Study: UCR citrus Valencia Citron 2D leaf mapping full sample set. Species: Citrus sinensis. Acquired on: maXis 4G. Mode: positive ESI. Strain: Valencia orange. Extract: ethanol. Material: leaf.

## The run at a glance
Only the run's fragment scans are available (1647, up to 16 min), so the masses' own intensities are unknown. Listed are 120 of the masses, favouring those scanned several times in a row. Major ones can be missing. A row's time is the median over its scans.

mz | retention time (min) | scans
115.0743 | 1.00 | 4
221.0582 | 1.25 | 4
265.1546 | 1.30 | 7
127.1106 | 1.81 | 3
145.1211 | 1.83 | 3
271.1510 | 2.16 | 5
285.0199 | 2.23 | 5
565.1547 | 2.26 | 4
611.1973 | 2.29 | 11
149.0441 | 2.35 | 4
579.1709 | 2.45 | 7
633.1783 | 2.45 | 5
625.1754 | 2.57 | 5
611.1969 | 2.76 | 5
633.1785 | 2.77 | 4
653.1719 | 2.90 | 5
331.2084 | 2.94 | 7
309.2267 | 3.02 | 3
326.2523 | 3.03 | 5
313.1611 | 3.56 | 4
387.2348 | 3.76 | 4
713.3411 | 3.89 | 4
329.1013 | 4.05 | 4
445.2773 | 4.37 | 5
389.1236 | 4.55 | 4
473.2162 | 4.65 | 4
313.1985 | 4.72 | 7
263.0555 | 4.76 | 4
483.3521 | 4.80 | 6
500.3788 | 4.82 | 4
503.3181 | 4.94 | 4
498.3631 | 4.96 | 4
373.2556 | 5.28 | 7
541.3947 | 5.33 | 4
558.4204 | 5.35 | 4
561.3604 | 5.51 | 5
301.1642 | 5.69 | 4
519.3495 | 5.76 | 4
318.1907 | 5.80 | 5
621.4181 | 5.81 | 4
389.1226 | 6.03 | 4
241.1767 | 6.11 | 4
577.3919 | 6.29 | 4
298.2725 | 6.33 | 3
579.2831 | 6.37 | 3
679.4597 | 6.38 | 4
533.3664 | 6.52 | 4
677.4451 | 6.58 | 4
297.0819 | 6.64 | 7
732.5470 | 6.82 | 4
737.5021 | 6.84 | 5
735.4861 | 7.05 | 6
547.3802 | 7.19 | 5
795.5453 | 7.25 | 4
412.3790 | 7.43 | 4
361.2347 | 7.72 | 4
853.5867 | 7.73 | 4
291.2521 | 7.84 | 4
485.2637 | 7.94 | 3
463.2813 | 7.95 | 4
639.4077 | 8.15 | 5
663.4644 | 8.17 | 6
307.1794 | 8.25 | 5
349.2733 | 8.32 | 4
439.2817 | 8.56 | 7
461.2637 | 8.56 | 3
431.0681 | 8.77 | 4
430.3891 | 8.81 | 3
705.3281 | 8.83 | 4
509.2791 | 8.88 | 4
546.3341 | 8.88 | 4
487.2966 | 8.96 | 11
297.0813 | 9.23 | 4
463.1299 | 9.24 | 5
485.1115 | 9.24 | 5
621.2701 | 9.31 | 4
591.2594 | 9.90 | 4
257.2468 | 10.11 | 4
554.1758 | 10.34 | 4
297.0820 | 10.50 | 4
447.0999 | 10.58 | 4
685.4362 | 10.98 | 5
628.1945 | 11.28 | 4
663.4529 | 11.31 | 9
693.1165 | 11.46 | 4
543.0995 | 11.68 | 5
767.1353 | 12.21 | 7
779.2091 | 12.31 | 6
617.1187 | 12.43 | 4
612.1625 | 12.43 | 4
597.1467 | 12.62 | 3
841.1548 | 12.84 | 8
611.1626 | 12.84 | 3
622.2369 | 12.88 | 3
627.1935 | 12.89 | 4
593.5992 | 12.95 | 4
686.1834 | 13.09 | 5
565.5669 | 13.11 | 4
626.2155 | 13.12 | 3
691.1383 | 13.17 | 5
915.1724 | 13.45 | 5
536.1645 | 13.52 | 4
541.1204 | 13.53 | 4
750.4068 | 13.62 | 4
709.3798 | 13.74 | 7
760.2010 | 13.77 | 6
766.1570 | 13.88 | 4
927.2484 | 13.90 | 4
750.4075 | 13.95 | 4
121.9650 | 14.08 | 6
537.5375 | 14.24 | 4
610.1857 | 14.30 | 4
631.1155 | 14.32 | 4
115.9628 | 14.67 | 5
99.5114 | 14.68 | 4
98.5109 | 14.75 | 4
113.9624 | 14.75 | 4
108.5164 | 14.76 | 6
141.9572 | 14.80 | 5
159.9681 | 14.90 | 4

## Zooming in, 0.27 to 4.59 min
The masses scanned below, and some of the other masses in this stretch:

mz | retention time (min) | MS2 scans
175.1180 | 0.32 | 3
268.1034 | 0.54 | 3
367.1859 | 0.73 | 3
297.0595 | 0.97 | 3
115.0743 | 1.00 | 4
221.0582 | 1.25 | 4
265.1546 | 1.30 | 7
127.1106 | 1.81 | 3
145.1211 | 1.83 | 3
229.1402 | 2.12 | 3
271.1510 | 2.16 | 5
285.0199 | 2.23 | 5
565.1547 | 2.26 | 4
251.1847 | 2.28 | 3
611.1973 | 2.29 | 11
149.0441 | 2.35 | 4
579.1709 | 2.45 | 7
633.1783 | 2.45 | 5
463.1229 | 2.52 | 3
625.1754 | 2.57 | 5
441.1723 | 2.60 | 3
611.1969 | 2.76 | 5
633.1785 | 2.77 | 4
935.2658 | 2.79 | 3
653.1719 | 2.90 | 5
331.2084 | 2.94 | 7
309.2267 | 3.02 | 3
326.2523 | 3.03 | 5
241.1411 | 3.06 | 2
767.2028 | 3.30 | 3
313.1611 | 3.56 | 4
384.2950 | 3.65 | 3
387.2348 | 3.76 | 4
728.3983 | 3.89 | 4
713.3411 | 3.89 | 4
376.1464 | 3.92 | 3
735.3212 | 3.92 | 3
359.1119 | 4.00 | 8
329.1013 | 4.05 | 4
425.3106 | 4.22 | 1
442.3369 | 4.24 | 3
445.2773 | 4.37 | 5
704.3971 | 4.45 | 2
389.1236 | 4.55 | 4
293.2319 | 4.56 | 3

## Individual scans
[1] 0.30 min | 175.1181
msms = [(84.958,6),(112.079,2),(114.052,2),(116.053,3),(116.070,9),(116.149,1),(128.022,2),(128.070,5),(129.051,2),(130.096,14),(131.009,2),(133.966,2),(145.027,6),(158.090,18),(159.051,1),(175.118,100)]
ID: The ion is C6H15N4O2+. A better scan would help confirm this.

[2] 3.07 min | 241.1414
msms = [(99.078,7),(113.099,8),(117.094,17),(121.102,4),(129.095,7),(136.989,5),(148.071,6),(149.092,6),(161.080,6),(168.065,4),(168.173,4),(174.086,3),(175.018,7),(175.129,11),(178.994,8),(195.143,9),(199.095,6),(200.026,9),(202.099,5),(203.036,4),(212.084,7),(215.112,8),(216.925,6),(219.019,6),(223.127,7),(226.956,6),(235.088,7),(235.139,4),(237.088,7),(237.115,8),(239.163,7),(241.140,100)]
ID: Precursor loses C3H6 to 199.095. No formula scored well. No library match.

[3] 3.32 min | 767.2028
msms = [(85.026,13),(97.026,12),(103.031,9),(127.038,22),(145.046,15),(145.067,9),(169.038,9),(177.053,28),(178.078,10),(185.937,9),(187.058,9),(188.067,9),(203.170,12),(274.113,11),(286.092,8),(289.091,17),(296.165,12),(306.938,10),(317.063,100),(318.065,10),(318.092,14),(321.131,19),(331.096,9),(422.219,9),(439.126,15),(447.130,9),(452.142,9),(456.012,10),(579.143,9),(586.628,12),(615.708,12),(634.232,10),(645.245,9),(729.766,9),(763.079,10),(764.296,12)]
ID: Best ion formula, uncertain: C34H39O20+.
Fragment ions:
- m/z 579.143 C19H31O20+
- m/z 331.096 C21H15O4+
- m/z 321.131 C17H21O6+
- m/z 317.063 C16H13O7+
- m/z 289.091 C12H17O8+
- m/z 177.053 C10H9O3+
- m/z 127.038 C6H7O3+

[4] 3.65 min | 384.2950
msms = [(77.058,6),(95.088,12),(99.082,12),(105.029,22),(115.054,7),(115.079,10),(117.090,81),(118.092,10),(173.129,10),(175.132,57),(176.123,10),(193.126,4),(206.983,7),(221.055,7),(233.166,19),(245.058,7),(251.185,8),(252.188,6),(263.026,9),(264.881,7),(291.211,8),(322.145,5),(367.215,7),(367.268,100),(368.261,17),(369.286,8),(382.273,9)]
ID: Best ion formula, uncertain: C18H42NO7+.
Fragment ions:
- m/z 368.261 C17H38NO7+
- m/z 367.268 C18H39O7+
- m/z 251.185 C12H27O5+
- m/z 175.132 C9H19O3+
- m/z 117.090 C6H13O2+
- m/z 115.054 C9H7+
Structure candidates for C18H38O7 [M+NH4]+, most likely first:
- 0.19 OCCCOCCCOCCCOCCCOCCCOCCCO
- 0.81 not listed

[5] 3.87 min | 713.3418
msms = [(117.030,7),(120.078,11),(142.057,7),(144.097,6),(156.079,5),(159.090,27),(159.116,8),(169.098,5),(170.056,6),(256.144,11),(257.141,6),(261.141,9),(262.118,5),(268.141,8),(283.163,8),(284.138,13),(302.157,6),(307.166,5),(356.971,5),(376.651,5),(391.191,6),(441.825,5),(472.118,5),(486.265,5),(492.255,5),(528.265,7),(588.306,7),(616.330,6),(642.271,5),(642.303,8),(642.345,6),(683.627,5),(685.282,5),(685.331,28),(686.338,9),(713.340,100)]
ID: C37H45N8O7+; most likely C37H44N8O7 as [M+H]+. No structure assigned. Class: Carboxylic acids and derivatives. A better scan would help confirm this.
Fragment ions:
- m/z 713.340 precursor
- m/z 642.303 C34H40N7O6+
- m/z 284.138 C16H18N3O2+
- m/z 262.118 C13H16N3O3+
- m/z 256.144 C15H18N3O+
- m/z 170.056 C6H8N3O3+
- m/z 159.116 C12H15+
- m/z 156.079 C11H10N+
- m/z 117.030 C3H5N2O3+
Structure candidates for C37H44N8O7 [M+H]+, most likely first:
- 0.17 CC1NC(=O)CNC(=O)CNC(=O)C(Cc2ccccc2)NC(=O)C(Cc2c[nH]c3ccccc23)NC(=O)C2CCCN2C(=O)C2CCCN2C1=O (in silico)
- 0.83 not listed

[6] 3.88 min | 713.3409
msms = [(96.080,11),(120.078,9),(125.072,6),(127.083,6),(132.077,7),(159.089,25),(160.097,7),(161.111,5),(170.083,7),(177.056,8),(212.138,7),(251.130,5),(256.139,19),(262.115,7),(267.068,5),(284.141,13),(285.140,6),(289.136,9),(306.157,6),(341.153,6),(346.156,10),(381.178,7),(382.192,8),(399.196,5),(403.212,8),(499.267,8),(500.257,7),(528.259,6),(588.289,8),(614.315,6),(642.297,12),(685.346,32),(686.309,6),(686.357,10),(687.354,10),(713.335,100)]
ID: C37H45N8O7+; most likely C37H44N8O7 as [M+H]+. No structure assigned. Class: Carboxylic acids and derivatives. A better scan would help confirm this.
Fragment ions:
- m/z 713.335 precursor
- m/z 685.346 C36H45N8O6+
- m/z 642.297 C34H40N7O6+
- m/z 382.192 C25H24N3O+
- m/z 212.138 C10H18N3O2+
- m/z 160.097 C7H14NO3+
- m/z 132.077 C4H10N3O2+
- m/z 96.080 C6H10N+
Structure candidates for C37H44N8O7 [M+H]+, most likely first:
- 0.17 CC1NC(=O)CNC(=O)CNC(=O)C(Cc2ccccc2)NC(=O)C(Cc2c[nH]c3ccccc23)NC(=O)C2CCCN2C(=O)C2CCCN2C1=O (in silico)
- 0.83 not listed

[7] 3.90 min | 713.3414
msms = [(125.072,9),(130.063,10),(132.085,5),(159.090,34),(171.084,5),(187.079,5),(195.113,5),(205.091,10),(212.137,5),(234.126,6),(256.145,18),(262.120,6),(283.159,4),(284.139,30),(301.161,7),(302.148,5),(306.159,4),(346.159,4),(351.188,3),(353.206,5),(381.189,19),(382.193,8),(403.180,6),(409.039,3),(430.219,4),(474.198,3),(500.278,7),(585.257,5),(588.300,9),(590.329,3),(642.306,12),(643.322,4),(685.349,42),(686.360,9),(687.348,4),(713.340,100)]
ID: C37H45N8O7+; most likely C37H44N8O7 as [M+H]+. No structure assigned. Class: Carboxylic acids and derivatives. A better scan would help confirm this.
Fragment ions:
- m/z 713.340 precursor
- m/z 685.349 C36H45N8O6+
- m/z 643.322 C35H43N6O6+
- m/z 642.306 C34H40N7O6+
- m/z 306.159 C19H20N3O+
- m/z 302.148 C16H20N3O3+
- m/z 284.139 C16H18N3O2+
- m/z 234.126 C17H16N+
- m/z 195.113 C10H15N2O2+
- m/z 159.090 C10H11N2+
- m/z 125.072 C6H9N2O+
Structure candidates for C37H44N8O7 [M+H]+, most likely first:
- 0.17 CC1NC(=O)CNC(=O)CNC(=O)C(Cc2ccccc2)NC(=O)C(Cc2c[nH]c3ccccc23)NC(=O)C2CCCN2C(=O)C2CCCN2C1=O (in silico)
- 0.83 not listed

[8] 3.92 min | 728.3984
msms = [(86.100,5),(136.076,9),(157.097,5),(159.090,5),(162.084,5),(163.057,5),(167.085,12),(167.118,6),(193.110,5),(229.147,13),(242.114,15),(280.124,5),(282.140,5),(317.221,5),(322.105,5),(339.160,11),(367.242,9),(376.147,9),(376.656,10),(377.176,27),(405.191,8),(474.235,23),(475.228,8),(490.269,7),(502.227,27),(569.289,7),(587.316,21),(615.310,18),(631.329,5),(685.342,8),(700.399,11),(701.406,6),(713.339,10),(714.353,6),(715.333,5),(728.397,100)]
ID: Best ion formula, uncertain: C36H54N7O9+.
Fragment ions:
- m/z 728.397 precursor
- m/z 700.399 C35H54N7O8+
- m/z 631.329 C32H47N4O9+
- m/z 615.310 C30H43N6O8+
- m/z 317.221 C19H29N2O2+
- m/z 282.140 C8H20N5O6+
- m/z 280.124 C8H18N5O6+
- m/z 167.118 C9H15N2O+
- m/z 167.085 C13H11+
- m/z 157.097 C7H13N2O2+
- m/z 136.076 C8H10NO+
Structure candidates for C36H53N7O9 [M+H]+, most likely first:
- 0.22 CC(C)CC1NC(=O)C(Cc2ccc(O)cc2)NC(=O)CNC(=O)C(CO)NC(=O)C2CCCN2C(=O)C2CCCN2C(=O)C(CC(C)C)NC1=O
- 0.05 Citrusin III, CC(C)CC1NC(=O)C2CCCN2C(=O)C(CO)NC(=O)CNC(=O)C(Cc2ccc(O)cc2)NC(=O)C2CCCN2C(=O)C(CC(C)C)NC1=O
- 0.73 not listed

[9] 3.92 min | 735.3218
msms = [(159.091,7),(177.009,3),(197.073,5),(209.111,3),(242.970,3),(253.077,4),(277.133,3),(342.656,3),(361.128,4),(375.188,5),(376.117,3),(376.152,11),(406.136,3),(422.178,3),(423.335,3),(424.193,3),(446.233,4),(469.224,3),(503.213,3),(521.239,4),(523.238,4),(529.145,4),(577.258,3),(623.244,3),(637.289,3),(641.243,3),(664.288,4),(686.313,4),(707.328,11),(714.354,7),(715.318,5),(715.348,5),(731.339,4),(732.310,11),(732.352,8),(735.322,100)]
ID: Appears at about the same time as scan 5, and the two masses fit one molecule, C37H44N8O7, as [M+H]+ there and [M+Na]+ here. That would make the ion C37H44N8NaO7+.
Fragment ions:
- m/z 735.322 precursor
- m/z 707.328 C36H44N8NaO6+
- m/z 159.091 C10H11N2+

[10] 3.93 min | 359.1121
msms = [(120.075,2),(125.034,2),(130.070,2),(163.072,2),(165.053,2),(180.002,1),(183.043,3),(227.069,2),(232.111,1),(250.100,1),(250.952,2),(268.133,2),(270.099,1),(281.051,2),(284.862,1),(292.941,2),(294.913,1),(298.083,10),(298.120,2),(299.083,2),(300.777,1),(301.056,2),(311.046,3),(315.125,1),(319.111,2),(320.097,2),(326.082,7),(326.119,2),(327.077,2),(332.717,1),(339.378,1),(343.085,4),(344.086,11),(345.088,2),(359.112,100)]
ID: C19H19O7+; most likely C19H18O7 as [M+H]+. No structure assigned.

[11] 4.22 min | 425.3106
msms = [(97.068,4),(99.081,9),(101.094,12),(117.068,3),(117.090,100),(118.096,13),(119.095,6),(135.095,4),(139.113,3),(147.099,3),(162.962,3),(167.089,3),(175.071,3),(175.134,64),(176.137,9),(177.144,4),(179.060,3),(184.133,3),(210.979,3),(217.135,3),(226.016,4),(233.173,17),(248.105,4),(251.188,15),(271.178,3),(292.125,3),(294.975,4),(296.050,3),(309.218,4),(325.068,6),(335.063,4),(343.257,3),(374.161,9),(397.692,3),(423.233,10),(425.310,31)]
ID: [M+H]+ of C21H44O8, probably PPG (7), CC(O)COC(C)COC(C)COC(C)COC(C)COC(C)COC(C)CO. A better scan would help confirm this.
Fragment ions:
- m/z 425.310 precursor
- m/z 233.173 C12H25O4+
- m/z 117.090 C6H13O2+
- m/z 101.094 C6H13O+
- m/z 99.081 C6H11O+
Structure candidates for C21H44O8 [M+H]+, most likely first:
- 0.77 PPG (7), CC(O)COC(C)COC(C)COC(C)COC(C)COC(C)COC(C)CO
- 0.05 CC(O)COCC(C)OCC(C)OCC(C)OCC(C)OCC(C)OCC(C)O
- 0.18 not listed

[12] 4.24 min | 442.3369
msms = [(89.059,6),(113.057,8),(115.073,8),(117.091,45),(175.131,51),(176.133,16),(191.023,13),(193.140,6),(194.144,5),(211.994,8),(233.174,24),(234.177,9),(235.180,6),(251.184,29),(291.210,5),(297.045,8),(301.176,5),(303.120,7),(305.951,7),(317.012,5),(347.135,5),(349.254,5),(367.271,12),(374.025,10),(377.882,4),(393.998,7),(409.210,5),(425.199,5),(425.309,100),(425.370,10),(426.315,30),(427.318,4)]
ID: Comes out with scan 11, and together they fit one molecule, C21H44O8, as [M+H]+ there and [M+NH4]+ here. Tentatively PPG (7), CC(O)COC(C)COC(C)COC(C)COC(C)COC(C)COC(C)CO or a related isomer (C21H44O8, [M+NH4]+). Class: Organooxygen compounds.
Fragment ions:
- m/z 425.309 C21H45O8+
- m/z 251.184 C12H27O5+
- m/z 233.174 C12H25O4+
- m/z 175.131 C9H19O3+
- m/z 117.091 C6H13O2+
- m/z 89.059 C4H9O2+
Structure candidates for C21H44O8 [M+NH4]+, most likely first:
- 0.22 PPG (7), CC(O)COC(C)COC(C)COC(C)COC(C)COC(C)COC(C)CO
- 0.10 OCCCOCCCOCCCOCCCOCCCOCCCOCCCO
- 0.05 CC(O)COCC(C)OCC(C)OCC(C)OCC(C)OCC(C)OCC(C)O
- 0.63 not listed

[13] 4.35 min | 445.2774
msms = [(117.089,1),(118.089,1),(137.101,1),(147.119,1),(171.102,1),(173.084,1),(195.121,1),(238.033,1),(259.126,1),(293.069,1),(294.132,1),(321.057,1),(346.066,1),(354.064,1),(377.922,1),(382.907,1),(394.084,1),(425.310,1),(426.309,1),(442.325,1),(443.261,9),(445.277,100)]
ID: Best ion formula, uncertain: C21H42NaO8+. This ion alone may not settle the call.

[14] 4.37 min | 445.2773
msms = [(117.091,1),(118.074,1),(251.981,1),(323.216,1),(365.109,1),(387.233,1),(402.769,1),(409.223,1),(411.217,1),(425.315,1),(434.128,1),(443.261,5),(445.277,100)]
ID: Best ion formula, uncertain: C21H42NaO8+. This ion alone may not settle the call.

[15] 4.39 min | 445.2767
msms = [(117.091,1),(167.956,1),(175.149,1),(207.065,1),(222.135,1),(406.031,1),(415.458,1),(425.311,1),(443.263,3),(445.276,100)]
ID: Best ion formula, uncertain: C21H42NaO8+. This ion alone may not settle the call.

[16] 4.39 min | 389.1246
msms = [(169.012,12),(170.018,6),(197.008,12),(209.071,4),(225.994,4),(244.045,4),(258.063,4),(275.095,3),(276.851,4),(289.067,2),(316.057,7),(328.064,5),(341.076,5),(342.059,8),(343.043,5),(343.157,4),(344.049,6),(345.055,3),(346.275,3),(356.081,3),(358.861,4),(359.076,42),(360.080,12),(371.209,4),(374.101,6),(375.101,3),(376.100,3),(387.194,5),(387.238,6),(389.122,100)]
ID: C20H21O8+; most likely C20H20O8 as [M+H]+. No structure assigned. Class: Flavonoids.
Fragment ions:
- m/z 389.122 precursor
- m/z 359.076 C18H15O8+
- m/z 197.008 C8H5O6+
- m/z 169.012 C7H5O5+
Structure candidates for C20H20O8 [M+H]+, most likely first:
- 0.19 UNII-8YB4C23QVN, COc1ccc(-c2cc(=O)c3c(OC)c(OC)c(O)c(OC)c3o2)cc1OC
- 0.03 5-Demethylnobiletin, COc1ccc(-c2cc(=O)c3c(O)c(OC)c(OC)c(OC)c3o2)cc1OC
- 0.78 not listed

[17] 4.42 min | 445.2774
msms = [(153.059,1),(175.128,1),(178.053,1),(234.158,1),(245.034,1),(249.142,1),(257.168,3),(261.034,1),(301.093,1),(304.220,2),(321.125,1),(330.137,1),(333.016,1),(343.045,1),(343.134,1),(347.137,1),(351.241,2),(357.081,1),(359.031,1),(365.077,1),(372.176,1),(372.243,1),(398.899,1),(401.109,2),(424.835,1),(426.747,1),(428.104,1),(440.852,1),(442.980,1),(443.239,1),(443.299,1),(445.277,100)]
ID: Best ion formula, uncertain: C21H42NaO8+. This ion alone may not settle the call.

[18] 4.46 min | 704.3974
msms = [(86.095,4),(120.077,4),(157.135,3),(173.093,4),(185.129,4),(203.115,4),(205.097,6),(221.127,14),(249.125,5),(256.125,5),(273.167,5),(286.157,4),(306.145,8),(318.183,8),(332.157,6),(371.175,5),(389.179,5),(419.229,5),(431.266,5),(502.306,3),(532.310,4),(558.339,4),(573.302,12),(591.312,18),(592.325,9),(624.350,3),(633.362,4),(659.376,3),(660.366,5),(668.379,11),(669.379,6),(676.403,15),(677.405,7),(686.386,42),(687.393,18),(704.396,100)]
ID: C34H54N7O9+; most likely C34H53N7O9 as [M+H]+. No structure assigned. Class: Carboxylic acids and derivatives.
Fragment ions:
- m/z 704.396 precursor
- m/z 686.386 C34H52N7O8+
- m/z 676.403 C33H54N7O8+
- m/z 668.379 C34H50N7O7+
- m/z 660.366 C32H50N7O8+
- m/z 659.376 C33H51N6O8+
- m/z 633.362 C31H49N6O8+
- m/z 624.350 C32H46N7O6+
- m/z 558.339 C28H44N7O5+
- m/z 502.306 C31H40N3O3+
- m/z 256.125 C6H18N5O6+
- m/z 221.127 C12H17N2O2+
- m/z 205.097 C11H13N2O2+
- m/z 185.129 C9H17N2O2+
- m/z 173.093 C7H13N2O3+
- m/z 120.077 C3H10N3O2+
- m/z 86.095 C5H12N+

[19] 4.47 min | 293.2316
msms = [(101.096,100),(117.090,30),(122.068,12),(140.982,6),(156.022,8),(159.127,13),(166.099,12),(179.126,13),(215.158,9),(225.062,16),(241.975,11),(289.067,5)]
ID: C15H33O5+; most likely C15H32O5 as [M+H]+. No structure assigned. Class: Organooxygen compounds. A better scan would help confirm this.
Fragment ions:
- m/z 179.126 C8H19O4+
- m/z 117.090 C6H13O2+
- m/z 101.096 C6H13O+
Structure candidates for C15H32O5 [M+H]+, most likely first:
- 0.13 CC(O)COC(C)COC(C)COC(C)COC(C)C
- 0.03 CC(C)OC(C)COC(C)COC(C)COC(C)CO
- 0.84 not listed

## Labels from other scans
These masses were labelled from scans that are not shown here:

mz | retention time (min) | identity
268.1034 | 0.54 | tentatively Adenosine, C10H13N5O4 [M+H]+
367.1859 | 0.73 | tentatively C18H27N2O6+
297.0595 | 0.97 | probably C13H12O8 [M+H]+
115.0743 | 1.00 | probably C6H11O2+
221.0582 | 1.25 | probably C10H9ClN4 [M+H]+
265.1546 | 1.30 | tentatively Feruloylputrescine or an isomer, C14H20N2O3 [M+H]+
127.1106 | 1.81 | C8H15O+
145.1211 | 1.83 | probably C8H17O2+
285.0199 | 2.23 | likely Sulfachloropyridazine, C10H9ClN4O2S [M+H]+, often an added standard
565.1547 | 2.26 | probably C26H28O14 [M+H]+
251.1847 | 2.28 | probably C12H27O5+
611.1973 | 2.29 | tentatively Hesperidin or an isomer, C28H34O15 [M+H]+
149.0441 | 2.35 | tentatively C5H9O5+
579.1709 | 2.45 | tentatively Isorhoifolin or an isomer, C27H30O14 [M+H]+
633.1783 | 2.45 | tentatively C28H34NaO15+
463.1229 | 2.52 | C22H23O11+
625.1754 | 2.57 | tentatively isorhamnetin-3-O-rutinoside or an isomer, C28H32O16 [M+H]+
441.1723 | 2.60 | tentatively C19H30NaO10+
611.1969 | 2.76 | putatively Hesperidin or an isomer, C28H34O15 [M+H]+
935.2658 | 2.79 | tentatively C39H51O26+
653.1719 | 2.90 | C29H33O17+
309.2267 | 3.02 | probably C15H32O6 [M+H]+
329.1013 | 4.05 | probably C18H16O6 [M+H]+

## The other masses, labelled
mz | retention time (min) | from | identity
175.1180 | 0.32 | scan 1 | probably C6H15N4O2+
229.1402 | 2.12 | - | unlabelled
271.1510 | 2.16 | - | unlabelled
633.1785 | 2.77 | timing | probably [M+Na]+ of the molecule that gives 611.1969 (putatively Hesperidin or an isomer)
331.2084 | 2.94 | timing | probably [M+Na]+ of the molecule that gives 309.2267 (C15H32O6)
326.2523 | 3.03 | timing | probably [M+NH4]+ of the molecule that gives 309.2267 (C15H32O6)
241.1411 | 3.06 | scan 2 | unlabelled
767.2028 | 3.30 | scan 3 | tentatively C34H39O20+
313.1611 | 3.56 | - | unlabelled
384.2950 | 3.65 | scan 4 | tentatively C18H42NO7+
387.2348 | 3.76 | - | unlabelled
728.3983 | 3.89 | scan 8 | tentatively C36H54N7O9+
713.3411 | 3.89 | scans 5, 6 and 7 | probably C37H44N8O7 [M+H]+
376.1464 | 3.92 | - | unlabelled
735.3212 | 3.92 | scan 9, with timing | probably [M+Na]+ of the molecule that gives 713.3411 (C37H44N8O7)
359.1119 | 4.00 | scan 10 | probably C19H18O7 [M+H]+
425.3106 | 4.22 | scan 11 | likely PPG (7), C21H44O8 [M+H]+, usually a lab contaminant
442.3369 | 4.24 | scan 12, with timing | probably [M+NH4]+ of the molecule that gives 425.3106 (likely PPG (7)), usually a lab contaminant
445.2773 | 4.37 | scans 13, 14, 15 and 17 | tentatively C21H42NaO8+
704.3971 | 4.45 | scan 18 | probably C34H53N7O9 [M+H]+
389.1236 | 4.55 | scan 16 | probably C20H20O8 [M+H]+
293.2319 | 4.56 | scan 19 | probably C15H32O5 [M+H]+

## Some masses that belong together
- At 2.76 min, 2 masses probably come from one molecule, putatively Hesperidin or an isomer (C28H34O15): 611.1969 [M+H]+ and 633.1785 [M+Na]+.
- At 3.02 min, 3 masses probably come from one molecule, C15H32O6: 309.2267 [M+H]+, 331.2084 [M+Na]+ and 326.2523 [M+NH4]+.
- At 3.89 min, 2 masses probably come from one molecule, C37H44N8O7: 713.3411 [M+H]+ and 735.3212 [M+Na]+.
- At 4.22 min, 2 masses probably come from one molecule, likely PPG (7) (C21H44O8), usually a lab contaminant: 425.3106 [M+H]+ and 442.3369 [M+NH4]+.